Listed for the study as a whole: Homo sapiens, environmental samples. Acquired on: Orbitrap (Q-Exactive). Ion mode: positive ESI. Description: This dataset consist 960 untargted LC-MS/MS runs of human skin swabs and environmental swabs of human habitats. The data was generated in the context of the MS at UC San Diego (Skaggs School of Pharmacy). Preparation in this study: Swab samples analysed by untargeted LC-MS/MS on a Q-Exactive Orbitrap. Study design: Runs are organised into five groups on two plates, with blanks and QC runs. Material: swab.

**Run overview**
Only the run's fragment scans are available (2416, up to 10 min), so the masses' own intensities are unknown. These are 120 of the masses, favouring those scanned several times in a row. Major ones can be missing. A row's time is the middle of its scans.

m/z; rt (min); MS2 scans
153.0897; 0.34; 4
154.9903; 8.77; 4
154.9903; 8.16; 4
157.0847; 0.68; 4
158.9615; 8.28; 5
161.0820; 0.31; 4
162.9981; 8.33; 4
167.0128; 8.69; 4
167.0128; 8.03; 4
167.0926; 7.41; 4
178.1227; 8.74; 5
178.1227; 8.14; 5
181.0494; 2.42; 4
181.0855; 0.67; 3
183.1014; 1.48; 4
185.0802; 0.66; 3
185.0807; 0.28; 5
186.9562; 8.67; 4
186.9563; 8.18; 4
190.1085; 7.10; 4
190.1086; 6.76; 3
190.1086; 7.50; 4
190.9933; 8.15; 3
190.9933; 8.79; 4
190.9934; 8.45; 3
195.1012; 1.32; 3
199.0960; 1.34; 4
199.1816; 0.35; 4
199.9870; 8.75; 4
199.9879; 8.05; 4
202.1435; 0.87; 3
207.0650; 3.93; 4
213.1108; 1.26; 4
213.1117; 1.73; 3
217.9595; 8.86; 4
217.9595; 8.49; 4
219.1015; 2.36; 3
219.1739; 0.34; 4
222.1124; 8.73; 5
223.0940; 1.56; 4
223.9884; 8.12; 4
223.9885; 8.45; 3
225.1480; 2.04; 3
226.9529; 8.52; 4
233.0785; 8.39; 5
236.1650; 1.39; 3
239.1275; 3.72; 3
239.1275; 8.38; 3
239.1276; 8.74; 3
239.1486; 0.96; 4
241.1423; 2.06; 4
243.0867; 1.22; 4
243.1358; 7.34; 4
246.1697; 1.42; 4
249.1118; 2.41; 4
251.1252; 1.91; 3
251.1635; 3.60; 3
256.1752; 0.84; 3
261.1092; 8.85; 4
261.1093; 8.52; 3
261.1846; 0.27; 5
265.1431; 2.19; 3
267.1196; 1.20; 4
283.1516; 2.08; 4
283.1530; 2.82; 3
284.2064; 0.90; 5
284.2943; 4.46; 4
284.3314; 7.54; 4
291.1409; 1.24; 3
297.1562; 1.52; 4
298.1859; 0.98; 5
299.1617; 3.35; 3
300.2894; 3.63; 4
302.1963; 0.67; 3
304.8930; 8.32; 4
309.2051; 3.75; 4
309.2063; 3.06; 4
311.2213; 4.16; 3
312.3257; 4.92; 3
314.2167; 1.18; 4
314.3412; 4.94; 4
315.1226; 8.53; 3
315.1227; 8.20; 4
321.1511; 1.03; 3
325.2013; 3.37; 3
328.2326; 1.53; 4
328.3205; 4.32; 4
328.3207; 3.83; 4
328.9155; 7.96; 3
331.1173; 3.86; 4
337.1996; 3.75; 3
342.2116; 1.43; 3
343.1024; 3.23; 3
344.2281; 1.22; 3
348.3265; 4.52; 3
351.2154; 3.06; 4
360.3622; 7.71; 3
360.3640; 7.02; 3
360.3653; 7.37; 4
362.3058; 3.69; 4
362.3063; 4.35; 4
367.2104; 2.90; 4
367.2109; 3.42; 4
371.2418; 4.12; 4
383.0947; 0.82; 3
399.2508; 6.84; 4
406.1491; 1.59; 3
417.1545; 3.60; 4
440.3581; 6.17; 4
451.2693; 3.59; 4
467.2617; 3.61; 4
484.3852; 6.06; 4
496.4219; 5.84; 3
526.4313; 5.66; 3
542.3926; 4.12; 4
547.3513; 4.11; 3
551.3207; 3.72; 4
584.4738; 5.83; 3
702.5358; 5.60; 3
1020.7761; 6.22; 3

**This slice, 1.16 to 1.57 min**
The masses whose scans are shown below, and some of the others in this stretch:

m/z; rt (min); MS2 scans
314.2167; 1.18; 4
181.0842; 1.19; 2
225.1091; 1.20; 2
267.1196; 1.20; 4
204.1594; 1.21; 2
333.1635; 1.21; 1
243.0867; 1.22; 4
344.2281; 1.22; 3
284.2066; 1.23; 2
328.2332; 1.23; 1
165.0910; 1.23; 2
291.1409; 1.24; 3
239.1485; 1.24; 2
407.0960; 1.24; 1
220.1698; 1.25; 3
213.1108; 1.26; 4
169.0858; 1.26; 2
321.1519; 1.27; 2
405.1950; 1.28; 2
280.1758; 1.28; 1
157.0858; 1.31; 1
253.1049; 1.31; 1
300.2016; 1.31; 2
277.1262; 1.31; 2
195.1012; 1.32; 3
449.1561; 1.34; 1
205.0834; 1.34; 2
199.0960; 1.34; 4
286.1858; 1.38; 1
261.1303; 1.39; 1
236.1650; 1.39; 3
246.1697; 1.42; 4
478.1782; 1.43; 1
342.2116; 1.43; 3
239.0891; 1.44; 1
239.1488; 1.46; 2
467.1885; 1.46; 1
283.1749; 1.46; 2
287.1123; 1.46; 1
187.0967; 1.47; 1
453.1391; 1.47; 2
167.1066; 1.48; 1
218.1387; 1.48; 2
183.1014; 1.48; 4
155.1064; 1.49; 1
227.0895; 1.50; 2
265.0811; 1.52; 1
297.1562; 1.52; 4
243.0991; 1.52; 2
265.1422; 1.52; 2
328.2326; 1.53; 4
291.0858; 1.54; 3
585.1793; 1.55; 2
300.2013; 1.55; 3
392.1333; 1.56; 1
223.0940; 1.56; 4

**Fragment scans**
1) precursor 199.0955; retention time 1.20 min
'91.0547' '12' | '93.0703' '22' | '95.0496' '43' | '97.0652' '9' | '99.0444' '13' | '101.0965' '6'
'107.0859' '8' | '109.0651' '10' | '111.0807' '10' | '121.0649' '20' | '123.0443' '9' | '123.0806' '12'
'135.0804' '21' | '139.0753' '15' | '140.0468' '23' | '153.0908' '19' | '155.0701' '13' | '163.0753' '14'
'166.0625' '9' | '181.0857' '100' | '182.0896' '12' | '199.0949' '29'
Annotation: C10H15O4+; most likely C10H14O4 as [M+H]+. No structure assigned.
Assigned peaks:
  91.0547 = C7H7+
  93.0703 = C7H9+
  95.0496 = C6H7O+
  97.0652 = C6H9O+
  99.0444 = C5H7O2+
  101.0965 = C6H13O+ (loss of C4H2O3)
  107.0859 = C8H11+ (loss of C2H4O4)
  109.0651 = C7H9O+ (loss of C3H6O3)
  111.0807 = C7H11O+ (loss of C3H4O3)
  121.0649 = C8H9O+ (loss of C2H6O3)
  123.0443 = C7H7O2+ (loss of C3H8O2)
  123.0806 = C8H11O+ (loss of C2H4O3)
  135.0804 = C9H11O+ (loss of CH2O2 + H2O)
  139.0753 = C8H11O2+ (loss of C2H4O2)
  140.0468 = C7H8O3+•
  153.0908 = C9H13O2+ (loss of CH2O2)
  155.0701 = C8H11O3+ (loss of C2H4O)
  163.0753 = C10H11O2+ (loss of 2 H2O)
  181.0857 = C10H13O3+ (loss of H2O)
  199.0949 = precursor

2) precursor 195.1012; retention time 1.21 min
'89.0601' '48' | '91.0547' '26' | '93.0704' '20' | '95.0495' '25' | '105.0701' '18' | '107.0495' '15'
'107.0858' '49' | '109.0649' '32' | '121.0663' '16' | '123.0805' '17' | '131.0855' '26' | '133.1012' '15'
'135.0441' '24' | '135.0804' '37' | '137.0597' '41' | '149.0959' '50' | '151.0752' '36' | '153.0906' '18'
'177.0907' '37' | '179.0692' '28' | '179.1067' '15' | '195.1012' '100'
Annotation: Ion formula C11H15O3+; adduct and structure open.
Assigned peaks:
  91.0547 = C7H7+
  93.0704 = C7H9+
  95.0495 = C6H7O+
  105.0701 = C8H9+ (loss of C3H6O3)
  107.0495 = C7H7O+ (loss of C4H8O2)
  107.0858 = C8H11+ (loss of C3H4O3)
  109.0649 = C7H9O+ (loss of C4H6O2)
  123.0805 = C8H11O+ (loss of C3H4O2)
  131.0855 = C10H11+ (loss of CH2O2 + H2O)
  135.0441 = C8H7O2+ (loss of C3H8O)
  135.0804 = C9H11O+ (loss of C2H4O2)
  137.0597 = C8H9O2+ (loss of C3H6O)
  149.0959 = C10H13O+ (loss of CH2O2)
  151.0752 = C9H11O2+ (loss of C2H4O)
  153.0906 = C9H13O2+ (loss of C2H2O)
  177.0907 = C11H13O2+ (loss of H2O)
  195.1012 = precursor

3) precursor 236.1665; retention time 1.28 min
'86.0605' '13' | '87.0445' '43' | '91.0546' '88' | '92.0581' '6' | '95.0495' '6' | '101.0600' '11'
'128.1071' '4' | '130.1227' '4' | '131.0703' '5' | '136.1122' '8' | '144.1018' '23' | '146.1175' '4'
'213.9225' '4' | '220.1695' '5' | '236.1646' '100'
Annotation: C14H22NO2+; most likely C14H21NO2 as [M+H]+. No structure assigned.
Assigned peaks:
  86.0605 = C4H8NO+
  87.0445 = C4H7O2+
  91.0546 = C7H7+
  95.0495 = C6H7O+
  101.0600 = C5H9O2+
  128.1071 = C7H14NO+
  130.1227 = C7H16NO+
  136.1122 = C9H14N+
  144.1018 = C7H14NO2+ (loss of C7H8)
  146.1175 = C7H16NO2+ (loss of C7H6)
  236.1646 = precursor

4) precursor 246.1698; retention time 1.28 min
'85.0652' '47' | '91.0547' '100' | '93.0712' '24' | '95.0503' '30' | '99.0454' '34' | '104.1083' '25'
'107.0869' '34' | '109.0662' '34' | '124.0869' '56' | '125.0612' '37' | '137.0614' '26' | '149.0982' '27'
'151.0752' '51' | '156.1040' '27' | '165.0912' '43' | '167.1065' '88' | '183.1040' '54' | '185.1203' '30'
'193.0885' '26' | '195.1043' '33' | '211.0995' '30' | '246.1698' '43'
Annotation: Ion formula probably C12H24NO4+.

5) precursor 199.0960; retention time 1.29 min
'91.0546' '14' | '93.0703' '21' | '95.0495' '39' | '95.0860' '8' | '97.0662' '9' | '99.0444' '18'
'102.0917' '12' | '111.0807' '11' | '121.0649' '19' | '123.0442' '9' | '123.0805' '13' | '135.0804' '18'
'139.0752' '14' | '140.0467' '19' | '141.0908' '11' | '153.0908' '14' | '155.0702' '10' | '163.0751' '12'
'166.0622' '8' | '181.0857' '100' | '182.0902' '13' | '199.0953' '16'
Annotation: C10H15O4+; most likely C10H14O4 as [M+H]+. No structure assigned.
Assigned peaks:
  91.0546 = C7H7+
  93.0703 = C7H9+
  95.0495 = C6H7O+
  95.0860 = C7H11+
  99.0444 = C5H7O2+
  111.0807 = C7H11O+ (loss of C3H4O3)
  121.0649 = C8H9O+ (loss of C2H6O3)
  123.0442 = C7H7O2+ (loss of C3H8O2)
  123.0805 = C8H11O+ (loss of C2H4O3)
  135.0804 = C9H11O+ (loss of CH2O2 + H2O)
  139.0752 = C8H11O2+ (loss of C2H4O2)
  140.0467 = C7H8O3+•
  141.0908 = C8H13O2+ (loss of C2H2O2)
  153.0908 = C9H13O2+ (loss of CH2O2)
  155.0702 = C8H11O3+ (loss of C2H4O)
  163.0751 = C10H11O2+ (loss of 2 H2O)
  181.0857 = C10H13O3+ (loss of H2O)
  199.0953 = precursor

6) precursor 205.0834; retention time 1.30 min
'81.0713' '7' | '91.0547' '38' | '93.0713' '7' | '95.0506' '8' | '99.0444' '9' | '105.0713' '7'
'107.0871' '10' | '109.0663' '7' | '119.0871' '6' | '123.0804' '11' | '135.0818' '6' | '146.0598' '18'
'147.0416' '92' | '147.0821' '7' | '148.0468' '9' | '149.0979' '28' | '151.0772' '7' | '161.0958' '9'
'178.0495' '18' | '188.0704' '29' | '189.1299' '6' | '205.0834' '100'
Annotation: Ion formula probably C10H14NaO3+. This scan alone may not settle the call.
Assigned peaks:
  91.0547 = C7H7+
  99.0444 = C5H7O2+
  123.0804 = C8H11O+ (loss of C2H3NaO2)
  147.0416 = C7H8NaO2+ (loss of C3H6O)
  205.0834 = precursor

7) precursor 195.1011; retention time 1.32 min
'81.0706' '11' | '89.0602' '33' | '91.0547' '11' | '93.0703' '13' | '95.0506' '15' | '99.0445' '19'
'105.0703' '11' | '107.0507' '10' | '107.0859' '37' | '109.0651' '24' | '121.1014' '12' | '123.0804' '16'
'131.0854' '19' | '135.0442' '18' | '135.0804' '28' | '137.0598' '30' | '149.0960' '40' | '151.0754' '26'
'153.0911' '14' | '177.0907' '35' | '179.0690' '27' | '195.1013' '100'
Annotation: Ion formula C11H15O3+; adduct and structure open.
Assigned peaks:
  81.0706 = C6H9+
  91.0547 = C7H7+
  93.0703 = C7H9+
  99.0445 = C5H7O2+ (loss of C6H8O)
  105.0703 = C8H9+ (loss of C3H6O3)
  107.0859 = C8H11+ (loss of C3H4O3)
  109.0651 = C7H9O+ (loss of C4H6O2)
  121.1014 = C9H13+ (loss of C2H2O3)
  123.0804 = C8H11O+ (loss of C3H4O2)
  131.0854 = C10H11+ (loss of CH2O2 + H2O)
  135.0442 = C8H7O2+ (loss of C3H8O)
  135.0804 = C9H11O+ (loss of C2H4O2)
  137.0598 = C8H9O2+ (loss of C3H6O)
  149.0960 = C10H13O+ (loss of CH2O2)
  151.0754 = C9H11O2+ (loss of C2H4O)
  153.0911 = C9H13O2+ (loss of C2H2O)
  177.0907 = C11H13O2+ (loss of H2O)
  195.1013 = precursor

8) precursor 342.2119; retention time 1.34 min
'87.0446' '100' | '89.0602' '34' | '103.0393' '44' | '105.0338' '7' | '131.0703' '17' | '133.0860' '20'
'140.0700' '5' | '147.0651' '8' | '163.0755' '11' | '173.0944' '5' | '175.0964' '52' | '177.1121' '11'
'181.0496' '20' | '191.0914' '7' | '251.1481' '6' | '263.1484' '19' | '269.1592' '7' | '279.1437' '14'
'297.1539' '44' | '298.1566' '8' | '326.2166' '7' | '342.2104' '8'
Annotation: C14H32NO8+; most likely C14H28O8 as [M+NH4]+. No structure assigned.
Assigned peaks:
  87.0446 = C4H7O2+
  89.0602 = C4H9O2+
  103.0393 = C4H7O3+
  105.0338 = C7H5O+
  131.0703 = C6H11O3+
  147.0651 = C6H11O4+
  163.0755 = C10H11O2+
  175.0964 = C8H15O4+
  177.1121 = C8H17O4+
  181.0496 = C9H9O4+
  251.1481 = C11H23O6+ (loss of C3H9NO2)
  263.1484 = C12H23O6+
  269.1592 = C11H25O7+ (loss of C3H7NO)
  279.1437 = C12H23O7+
  297.1539 = C12H25O8+ (loss of C2H7N)
  342.2104 = precursor

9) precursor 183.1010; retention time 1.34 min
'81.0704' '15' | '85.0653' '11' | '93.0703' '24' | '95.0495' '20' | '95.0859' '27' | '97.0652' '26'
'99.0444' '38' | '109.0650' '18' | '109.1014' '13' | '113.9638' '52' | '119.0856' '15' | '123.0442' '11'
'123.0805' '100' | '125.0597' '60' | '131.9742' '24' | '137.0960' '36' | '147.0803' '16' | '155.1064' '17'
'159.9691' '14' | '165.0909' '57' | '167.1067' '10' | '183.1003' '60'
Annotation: Ion formula C10H15O3+; adduct and structure open.
Assigned peaks:
  81.0704 = C6H9+
  85.0653 = C5H9O+ (loss of C5H6O2)
  93.0703 = C7H9+ (loss of C3H6O3)
  95.0495 = C6H7O+ (loss of C4H8O2)
  95.0859 = C7H11+ (loss of C3H4O3)
  97.0652 = C6H9O+ (loss of C4H6O2)
  99.0444 = C5H7O2+ (loss of C5H8O)
  109.0650 = C7H9O+ (loss of C3H6O2)
  109.1014 = C8H13+ (loss of C2H2O3)
  119.0856 = C9H11+ (loss of CH2O2 + H2O)
  123.0442 = C7H7O2+ (loss of C3H8O)
  123.0805 = C8H11O+ (loss of C2H4O2)
  125.0597 = C7H9O2+ (loss of C3H6O)
  137.0960 = C9H13O+ (loss of CH2O2)
  147.0803 = C10H11O+ (loss of 2 H2O)
  155.1064 = C9H15O2+ (loss of CO)
  165.0909 = C10H13O2+ (loss of H2O)
  183.1003 = precursor

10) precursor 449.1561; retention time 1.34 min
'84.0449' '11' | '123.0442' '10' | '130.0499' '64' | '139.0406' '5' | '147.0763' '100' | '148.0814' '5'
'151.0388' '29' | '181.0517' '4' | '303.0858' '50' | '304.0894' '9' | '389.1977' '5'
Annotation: C21H25N2O9+; most likely C21H24N2O9 as [M+H]+. No structure assigned.
Candidates for C21H24N2O9 [M+H]+, with the chance of each:
  NC(=O)CCC(NCc1c(O)cc(O)c2c1OC(c1ccc(O)c(O)c1)C(O)C2)C(=O)O (in silico), p=15%
  none of these, p=85%
Assigned peaks:
  84.0449 = C4H6NO+
  123.0442 = C7H7O2+
  130.0499 = C5H8NO3+
  147.0763 = C5H11N2O3+
  151.0388 = C8H7O3+
  303.0858 = C16H15O6+

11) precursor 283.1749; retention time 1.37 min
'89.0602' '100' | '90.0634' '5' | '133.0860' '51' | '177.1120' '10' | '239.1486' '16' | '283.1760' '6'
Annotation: [M+H]+ of Hexaethylene glycol (C12H26O7); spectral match. OCCOCCOCCOCCOCCOCCO. Class: Organic oxygen compounds / Organooxygen compounds.
Assigned peaks:
  89.0602 = C4H9O2+ (*CCOCCO)
  177.1120 = C8H17O4+ (*CCOCCOCCOCCO)
  239.1486 = C10H23O6+ (loss of C2H4O)
  283.1760 = precursor

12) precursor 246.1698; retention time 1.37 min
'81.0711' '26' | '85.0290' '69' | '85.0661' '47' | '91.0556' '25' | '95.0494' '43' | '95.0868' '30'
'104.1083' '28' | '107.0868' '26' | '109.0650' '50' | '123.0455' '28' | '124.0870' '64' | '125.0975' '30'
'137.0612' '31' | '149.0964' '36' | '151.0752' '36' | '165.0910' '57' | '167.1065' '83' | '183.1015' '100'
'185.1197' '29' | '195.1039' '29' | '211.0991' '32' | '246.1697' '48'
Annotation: C12H24NO4+; most likely C12H20O4 as [M+NH4]+. No structure assigned.

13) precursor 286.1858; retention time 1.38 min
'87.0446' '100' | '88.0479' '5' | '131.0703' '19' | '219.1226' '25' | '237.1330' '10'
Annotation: C11H28NO7+; most likely C11H24O7 as [M+NH4]+. No structure assigned.
Candidates for C11H24O7 [M+NH4]+, with the chance of each:
  COC(O)COCCOCCOCCOCCO, p=15%
  none of these, p=85%
Assigned peaks:
  87.0446 = C4H7O2+
  131.0703 = C6H11O3+
  219.1226 = C10H19O5+
  237.1330 = C10H21O6+

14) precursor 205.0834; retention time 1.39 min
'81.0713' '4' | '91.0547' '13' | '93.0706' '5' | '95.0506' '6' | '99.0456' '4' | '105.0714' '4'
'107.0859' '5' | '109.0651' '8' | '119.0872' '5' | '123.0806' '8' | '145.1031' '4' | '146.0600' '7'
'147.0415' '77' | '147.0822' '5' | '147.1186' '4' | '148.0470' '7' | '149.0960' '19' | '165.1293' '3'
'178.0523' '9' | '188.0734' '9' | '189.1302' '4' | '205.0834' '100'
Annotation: Ion formula probably C10H14NaO3+. This scan alone may not settle the call.
Assigned peaks:
  91.0547 = C7H7+
  93.0706 = C7H9+
  107.0859 = C8H11+ (loss of C2H3NaO3)
  109.0651 = C7H9O+ (loss of C3H5NaO2)
  123.0806 = C8H11O+ (loss of C2H3NaO2)
  147.0415 = C7H8NaO2+ (loss of C3H6O)
  205.0834 = precursor

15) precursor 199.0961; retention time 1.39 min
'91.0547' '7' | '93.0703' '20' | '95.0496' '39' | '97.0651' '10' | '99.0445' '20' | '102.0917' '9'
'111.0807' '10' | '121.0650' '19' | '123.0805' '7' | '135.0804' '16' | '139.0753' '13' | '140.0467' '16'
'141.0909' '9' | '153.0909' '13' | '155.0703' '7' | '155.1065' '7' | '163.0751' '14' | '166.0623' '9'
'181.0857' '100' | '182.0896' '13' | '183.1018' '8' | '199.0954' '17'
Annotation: C10H15O4+; most likely C10H14O4 as [M+H]+. No structure assigned.
Assigned peaks:
  91.0547 = C7H7+
  93.0703 = C7H9+
  95.0496 = C6H7O+
  97.0651 = C6H9O+
  99.0445 = C5H7O2+
  111.0807 = C7H11O+ (loss of C3H4O3)
  121.0650 = C8H9O+ (loss of C2H6O3)
  123.0805 = C8H11O+ (loss of C2H4O3)
  135.0804 = C9H11O+ (loss of CH2O2 + H2O)
  139.0753 = C8H11O2+ (loss of C2H4O2)
  140.0467 = C7H8O3+•
  141.0909 = C8H13O2+ (loss of C2H2O2)
  153.0909 = C9H13O2+ (loss of CH2O2)
  155.0703 = C8H11O3+ (loss of C2H4O)
  155.1065 = C9H15O2+ (loss of CO2)
  163.0751 = C10H11O2+ (loss of 2 H2O)
  181.0857 = C10H13O3+ (loss of H2O)
  199.0954 = precursor

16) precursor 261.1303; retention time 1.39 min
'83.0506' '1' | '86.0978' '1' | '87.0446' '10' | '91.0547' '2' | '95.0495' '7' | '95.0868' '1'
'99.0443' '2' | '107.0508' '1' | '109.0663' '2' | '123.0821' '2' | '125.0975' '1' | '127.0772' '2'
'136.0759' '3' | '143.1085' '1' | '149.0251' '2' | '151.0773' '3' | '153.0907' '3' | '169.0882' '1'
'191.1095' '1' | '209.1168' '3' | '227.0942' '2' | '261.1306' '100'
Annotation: Fragments with one fitting formula: 95.0495 C6H7O+, 91.0547 C7H7+. Possible markers: 91.0547 (benzyl or tropylium). No formula scored well. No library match.

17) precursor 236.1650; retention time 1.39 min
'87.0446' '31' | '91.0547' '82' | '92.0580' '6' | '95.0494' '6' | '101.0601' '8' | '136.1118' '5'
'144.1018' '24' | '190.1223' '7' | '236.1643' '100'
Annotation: C14H22NO2+; most likely C14H21NO2 as [M+H]+. No structure assigned.
Assigned peaks:
  87.0446 = C4H7O2+
  91.0547 = C7H7+
  95.0494 = C6H7O+
  101.0601 = C5H9O2+
  136.1118 = C9H14N+
  144.1018 = C7H14NO2+ (loss of C7H8)
  190.1223 = C12H16NO+ (loss of C2H6O)
  236.1643 = precursor

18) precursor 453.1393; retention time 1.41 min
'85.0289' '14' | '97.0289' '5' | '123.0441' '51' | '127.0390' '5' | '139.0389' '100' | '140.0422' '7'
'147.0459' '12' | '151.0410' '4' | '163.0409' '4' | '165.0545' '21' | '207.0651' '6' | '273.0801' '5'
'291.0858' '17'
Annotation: [M+H]+ of C21H24O11; a weak lead is Catechin 7-O-glucopyranoside, OCC1OC(Oc2cc(O)c3c(c2)OC(c2ccc(O)c(O)c2)C(O)C3)C(O)C(O)C1O or something close to it. Likely class: Flavonoids.
Assigned peaks:
  85.0289 = C4H5O2+
  97.0289 = C5H5O2+
  123.0441 = C7H7O2+
  127.0390 = C6H7O3+
  139.0389 = C7H7O3+
  165.0545 = C9H9O3+
  207.0651 = C11H11O4+
  291.0858 = C15H15O6+

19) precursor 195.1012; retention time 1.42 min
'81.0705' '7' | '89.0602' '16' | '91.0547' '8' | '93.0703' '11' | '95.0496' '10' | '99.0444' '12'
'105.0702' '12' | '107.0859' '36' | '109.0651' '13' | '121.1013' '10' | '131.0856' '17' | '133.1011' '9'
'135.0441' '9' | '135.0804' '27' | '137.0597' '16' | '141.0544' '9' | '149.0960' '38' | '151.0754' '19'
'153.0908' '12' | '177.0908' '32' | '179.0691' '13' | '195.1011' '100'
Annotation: Ion formula C11H15O3+; adduct and structure open.
Assigned peaks:
  81.0705 = C6H9+
  91.0547 = C7H7+
  93.0703 = C7H9+
  95.0496 = C6H7O+
  99.0444 = C5H7O2+ (loss of C6H8O)
  105.0702 = C8H9+ (loss of C3H6O3)
  107.0859 = C8H11+ (loss of C3H4O3)
  109.0651 = C7H9O+ (loss of C4H6O2)
  121.1013 = C9H13+ (loss of C2H2O3)
  131.0856 = C10H11+ (loss of CH2O2 + H2O)
  135.0441 = C8H7O2+ (loss of C3H8O)
  135.0804 = C9H11O+ (loss of C2H4O2)
  137.0597 = C8H9O2+ (loss of C3H6O)
  141.0544 = C7H9O3+ (loss of C4H6)
  149.0960 = C10H13O+ (loss of CH2O2)
  151.0754 = C9H11O2+ (loss of C2H4O)
  153.0908 = C9H13O2+ (loss of C2H2O)
  177.0908 = C11H13O2+ (loss of H2O)
  195.1011 = precursor

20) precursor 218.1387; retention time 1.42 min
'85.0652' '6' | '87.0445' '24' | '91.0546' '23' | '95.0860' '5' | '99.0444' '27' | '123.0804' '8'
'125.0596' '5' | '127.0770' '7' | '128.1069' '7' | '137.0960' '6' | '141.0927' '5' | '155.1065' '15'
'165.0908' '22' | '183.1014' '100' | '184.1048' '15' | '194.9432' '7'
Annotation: Ion formula C10H20NO4+; adduct and structure open.
Assigned peaks:
  85.0652 = C5H9O+
  87.0445 = C4H7O2+
  91.0546 = C7H7+
  95.0860 = C7H11+
  99.0444 = C5H7O2+
  123.0804 = C8H11O+
  125.0596 = C7H9O2+
  137.0960 = C9H13O+
  155.1065 = C9H15O2+ (loss of CH5NO2)
  165.0908 = C10H13O2+ (loss of 2 H2O + NH3)
  183.1014 = C10H15O3+ (loss of H2O + NH3)

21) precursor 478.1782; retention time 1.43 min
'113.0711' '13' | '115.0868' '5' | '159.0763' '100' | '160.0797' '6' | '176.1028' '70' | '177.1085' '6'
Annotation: Fragments with one fitting formula: 159.0763 C6H11N2O3+, 115.0868 C5H11N2O+, 113.0711 C5H9N2O+. No formula scored well. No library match.

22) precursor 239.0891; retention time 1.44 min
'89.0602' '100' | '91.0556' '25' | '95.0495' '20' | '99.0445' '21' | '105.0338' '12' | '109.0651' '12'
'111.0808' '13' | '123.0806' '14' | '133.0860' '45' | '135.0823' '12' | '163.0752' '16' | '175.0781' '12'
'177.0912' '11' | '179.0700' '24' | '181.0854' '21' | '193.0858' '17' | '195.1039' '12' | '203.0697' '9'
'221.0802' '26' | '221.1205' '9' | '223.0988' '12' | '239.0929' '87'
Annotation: Fragments with one fitting formula: 123.0806 C8H11O+, 111.0808 C7H11O+, 109.0651 C7H9O+, 99.0445 C5H7O2+, 95.0495 C6H7O+, 89.0602 C4H9O2+. Possible markers: 89.0602 (polyethylene glycol unit). No formula scored well. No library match.

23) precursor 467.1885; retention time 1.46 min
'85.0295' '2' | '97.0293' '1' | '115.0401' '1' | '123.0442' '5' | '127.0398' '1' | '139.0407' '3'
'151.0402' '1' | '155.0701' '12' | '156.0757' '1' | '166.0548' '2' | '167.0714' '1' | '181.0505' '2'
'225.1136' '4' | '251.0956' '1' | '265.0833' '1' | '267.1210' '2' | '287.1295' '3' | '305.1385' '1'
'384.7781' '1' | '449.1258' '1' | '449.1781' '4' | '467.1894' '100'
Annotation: Ion formula probably C21H32NaO10+. This scan alone may not settle the call.
Assigned peaks:
  97.0293 = C5H5O2+
  123.0442 = C7H7O2+
  127.0398 = C6H7O3+
  155.0701 = C8H11O3+
  181.0505 = C9H9O4+
  225.1136 = C12H17O4+
  267.1210 = C12H20NaO5+
  305.1385 = C17H21O5+
  449.1781 = C21H30NaO9+ (loss of H2O)
  467.1894 = precursor

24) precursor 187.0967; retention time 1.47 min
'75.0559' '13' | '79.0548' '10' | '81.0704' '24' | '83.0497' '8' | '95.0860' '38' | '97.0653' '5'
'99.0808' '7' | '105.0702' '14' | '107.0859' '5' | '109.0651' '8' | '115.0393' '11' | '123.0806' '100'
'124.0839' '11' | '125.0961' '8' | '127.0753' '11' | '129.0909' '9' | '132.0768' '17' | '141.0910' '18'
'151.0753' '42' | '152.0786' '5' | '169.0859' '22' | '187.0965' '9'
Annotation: Ion formula C9H15O4+; adduct and structure open.
Assigned peaks:
  79.0548 = C6H7+
  81.0704 = C6H9+
  83.0497 = C5H7O+
  95.0860 = C7H11+ (loss of C2H4O4)
  97.0653 = C6H9O+ (loss of C3H6O3)
  99.0808 = C6H11O+ (loss of C3H4O3)
  105.0702 = C8H9+
  107.0859 = C8H11+ (loss of CH4O4)
  109.0651 = C7H9O+ (loss of C2H6O3)
  115.0393 = C5H7O3+ (loss of C4H8O)
  123.0806 = C8H11O+ (loss of CH2O2 + H2O)
  125.0961 = C8H13O+ (loss of CH2O3)
  127.0753 = C7H11O2+ (loss of C2H4O2)
  129.0909 = C7H13O2+ (loss of C2H2O2)
  141.0910 = C8H13O2+ (loss of CH2O2)
  151.0753 = C9H11O2+ (loss of 2 H2O)
  169.0859 = C9H13O3+ (loss of H2O)
  187.0965 = precursor

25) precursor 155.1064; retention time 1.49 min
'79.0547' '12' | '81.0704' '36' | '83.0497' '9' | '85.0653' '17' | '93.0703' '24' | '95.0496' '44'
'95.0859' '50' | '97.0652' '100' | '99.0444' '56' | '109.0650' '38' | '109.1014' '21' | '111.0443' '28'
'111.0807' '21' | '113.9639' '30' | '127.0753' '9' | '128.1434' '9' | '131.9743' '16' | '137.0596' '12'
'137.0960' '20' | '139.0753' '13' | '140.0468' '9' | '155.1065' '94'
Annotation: Ion formula C9H15O2+; adduct and structure open.
Assigned peaks:
  79.0547 = C6H7+ (loss of C3H8O2)
  81.0704 = C6H9+ (loss of C3H6O2)
  83.0497 = C5H7O+ (loss of C4H8O)
  85.0653 = C5H9O+ (loss of C4H6O)
  93.0703 = C7H9+ (loss of C2H6O2)
  95.0496 = C6H7O+ (loss of C3H8O)
  95.0859 = C7H11+ (loss of C2H4O2)
  97.0652 = C6H9O+ (loss of C3H6O)
  99.0444 = C5H7O2+ (loss of C4H8)
  109.0650 = C7H9O+ (loss of C2H6O)
  109.1014 = C8H13+ (loss of CH2O2)
  111.0443 = C6H7O2+ (loss of C3H8)
  111.0807 = C7H11O+ (loss of C2H4O)
  127.0753 = C7H11O2+ (loss of C2H4)
  137.0960 = C9H13O+ (loss of H2O)
  139.0753 = C8H11O2+ (loss of CH4)
  155.1065 = precursor

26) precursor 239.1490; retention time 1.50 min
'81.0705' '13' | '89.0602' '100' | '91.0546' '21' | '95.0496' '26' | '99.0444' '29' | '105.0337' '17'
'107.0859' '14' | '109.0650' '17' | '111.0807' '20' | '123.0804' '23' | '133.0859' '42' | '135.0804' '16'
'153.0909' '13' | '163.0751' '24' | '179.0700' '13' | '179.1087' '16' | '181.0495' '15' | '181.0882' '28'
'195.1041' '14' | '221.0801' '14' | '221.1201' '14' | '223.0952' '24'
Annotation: [M+H]+ of C10H22O6, probably pentaethylene glycol, OCCOCCOCCOCCOCCO. This scan alone may not settle the call.
Candidates for C10H22O6 [M+H]+, with the chance of each:
  pentaethylene glycol, OCCOCCOCCOCCOCCO, p=74%
  none of these, p=26%
Assigned peaks:
  81.0705 = C6H9+
  89.0602 = C4H9O2+ (*CCOCCO)
  91.0546 = C7H7+
  95.0496 = C6H7O+
  99.0444 = C5H7O2+
  105.0337 = C7H5O+
  107.0859 = C8H11+
  109.0650 = C7H9O+
  111.0807 = C7H11O+
  123.0804 = C8H11O+
  135.0804 = C9H11O+
  153.0909 = C9H13O2+

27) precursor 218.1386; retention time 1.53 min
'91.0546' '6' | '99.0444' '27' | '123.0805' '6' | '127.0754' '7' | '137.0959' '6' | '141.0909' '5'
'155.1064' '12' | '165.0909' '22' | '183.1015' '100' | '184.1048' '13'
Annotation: C10H20NO4+; most likely C10H16O4 as [M+NH4]+. No structure assigned.
Candidates for C10H16O4 [M+NH4]+, with the chance of each:
  6,9-dioxo-decanoic acid, CC(=O)CCC(=O)CCCCC(=O)O, p=18%
  none of these, p=82%
Assigned peaks:
  91.0546 = C7H7+
  99.0444 = C5H7O2+
  123.0805 = C8H11O+
  127.0754 = C7H11O2+ (loss of C3H9NO2)
  137.0959 = C9H13O+
  141.0909 = C8H13O2+ (loss of C2H7NO2)
  155.1064 = C9H15O2+ (loss of CH5NO2)
  165.0909 = C10H13O2+ (loss of 2 H2O + NH3)
  183.1015 = C10H15O3+ (loss of H2O + NH3)

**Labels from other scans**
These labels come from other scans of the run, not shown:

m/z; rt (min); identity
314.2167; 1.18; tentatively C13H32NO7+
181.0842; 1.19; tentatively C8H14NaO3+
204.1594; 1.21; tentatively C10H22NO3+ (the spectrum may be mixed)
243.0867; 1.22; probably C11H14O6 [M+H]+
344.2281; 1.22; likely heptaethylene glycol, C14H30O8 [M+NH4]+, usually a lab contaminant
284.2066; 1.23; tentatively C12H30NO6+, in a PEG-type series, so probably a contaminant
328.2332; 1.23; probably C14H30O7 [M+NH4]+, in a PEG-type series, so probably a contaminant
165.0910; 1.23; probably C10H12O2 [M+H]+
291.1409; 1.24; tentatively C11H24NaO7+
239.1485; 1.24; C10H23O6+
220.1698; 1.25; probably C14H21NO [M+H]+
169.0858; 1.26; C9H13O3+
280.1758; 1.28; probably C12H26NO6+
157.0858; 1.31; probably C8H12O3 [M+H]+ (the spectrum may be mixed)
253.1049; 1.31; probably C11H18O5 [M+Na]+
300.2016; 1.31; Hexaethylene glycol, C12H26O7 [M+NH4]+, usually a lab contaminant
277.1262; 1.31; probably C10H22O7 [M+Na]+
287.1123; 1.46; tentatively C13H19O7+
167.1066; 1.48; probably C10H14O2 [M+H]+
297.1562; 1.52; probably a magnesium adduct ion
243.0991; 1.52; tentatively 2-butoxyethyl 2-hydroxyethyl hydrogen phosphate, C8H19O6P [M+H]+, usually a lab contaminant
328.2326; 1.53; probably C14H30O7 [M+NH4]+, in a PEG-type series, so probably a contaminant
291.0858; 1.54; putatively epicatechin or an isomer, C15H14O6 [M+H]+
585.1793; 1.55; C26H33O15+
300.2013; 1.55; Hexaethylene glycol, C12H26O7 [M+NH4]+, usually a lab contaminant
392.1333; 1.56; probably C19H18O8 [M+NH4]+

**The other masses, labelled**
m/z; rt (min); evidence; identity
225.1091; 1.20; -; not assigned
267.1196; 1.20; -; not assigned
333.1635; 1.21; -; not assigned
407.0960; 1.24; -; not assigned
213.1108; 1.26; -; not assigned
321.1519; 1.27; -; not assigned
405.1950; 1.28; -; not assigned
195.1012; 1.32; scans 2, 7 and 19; C11H15O3+
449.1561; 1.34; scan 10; probably C21H24N2O9 [M+H]+
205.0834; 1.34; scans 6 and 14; tentatively C10H14NaO3+
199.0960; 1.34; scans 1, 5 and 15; probably C10H14O4 [M+H]+
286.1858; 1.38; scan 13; probably C11H24O7 [M+NH4]+
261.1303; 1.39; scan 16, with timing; probably [M+Na]+ of the molecule that gives 239.1488 (likely pentaethylene glycol), usually a lab contaminant
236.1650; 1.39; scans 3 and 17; probably C14H21NO2 [M+H]+
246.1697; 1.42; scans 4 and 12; probably C12H20O4 [M+NH4]+
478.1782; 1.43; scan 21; not assigned
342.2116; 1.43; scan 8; probably C14H28O8 [M+NH4]+
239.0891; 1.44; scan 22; not assigned
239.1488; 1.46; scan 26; likely pentaethylene glycol, C10H22O6 [M+H]+, usually a lab contaminant
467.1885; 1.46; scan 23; tentatively C21H32NaO10+
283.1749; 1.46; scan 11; putatively Hexaethylene glycol, C12H26O7 [M+H]+, usually a lab contaminant
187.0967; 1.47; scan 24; C9H15O4+
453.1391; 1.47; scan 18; tentatively Catechin 7-O-glucopyranoside or an isomer, C21H24O11 [M+H]+
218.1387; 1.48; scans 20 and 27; probably C10H16O4 [M+NH4]+
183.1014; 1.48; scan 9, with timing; probably [M+H-H2O]+ of the molecule that gives 218.1387 (C10H16O4)
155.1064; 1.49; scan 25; C9H15O2+
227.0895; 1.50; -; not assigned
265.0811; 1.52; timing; probably [M+Na]+ of the molecule that gives 243.0991 (C8H19O6P), usually a lab contaminant
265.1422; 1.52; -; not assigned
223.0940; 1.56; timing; probably [M+Na]+ of the molecule that gives 218.1387 (C10H16O4)

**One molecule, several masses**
- At 1.46 min, 2 masses probably come from one molecule, likely pentaethylene glycol (C10H22O6), usually a lab contaminant: 239.1488 [M+H]+ and 261.1303 [M+Na]+.
- At 1.48 min, 3 masses probably come from one molecule, C10H16O4: 218.1387 [M+NH4]+, 223.0940 [M+Na]+ and 183.1014 [M+H-H2O]+.
- At 1.52 min, 2 masses probably come from one molecule, tentatively 2-butoxyethyl 2-hydroxyethyl hydrogen phosphate (C8H19O6P), usually a lab contaminant: 243.0991 [M+H]+ and 265.0811 [M+Na]+.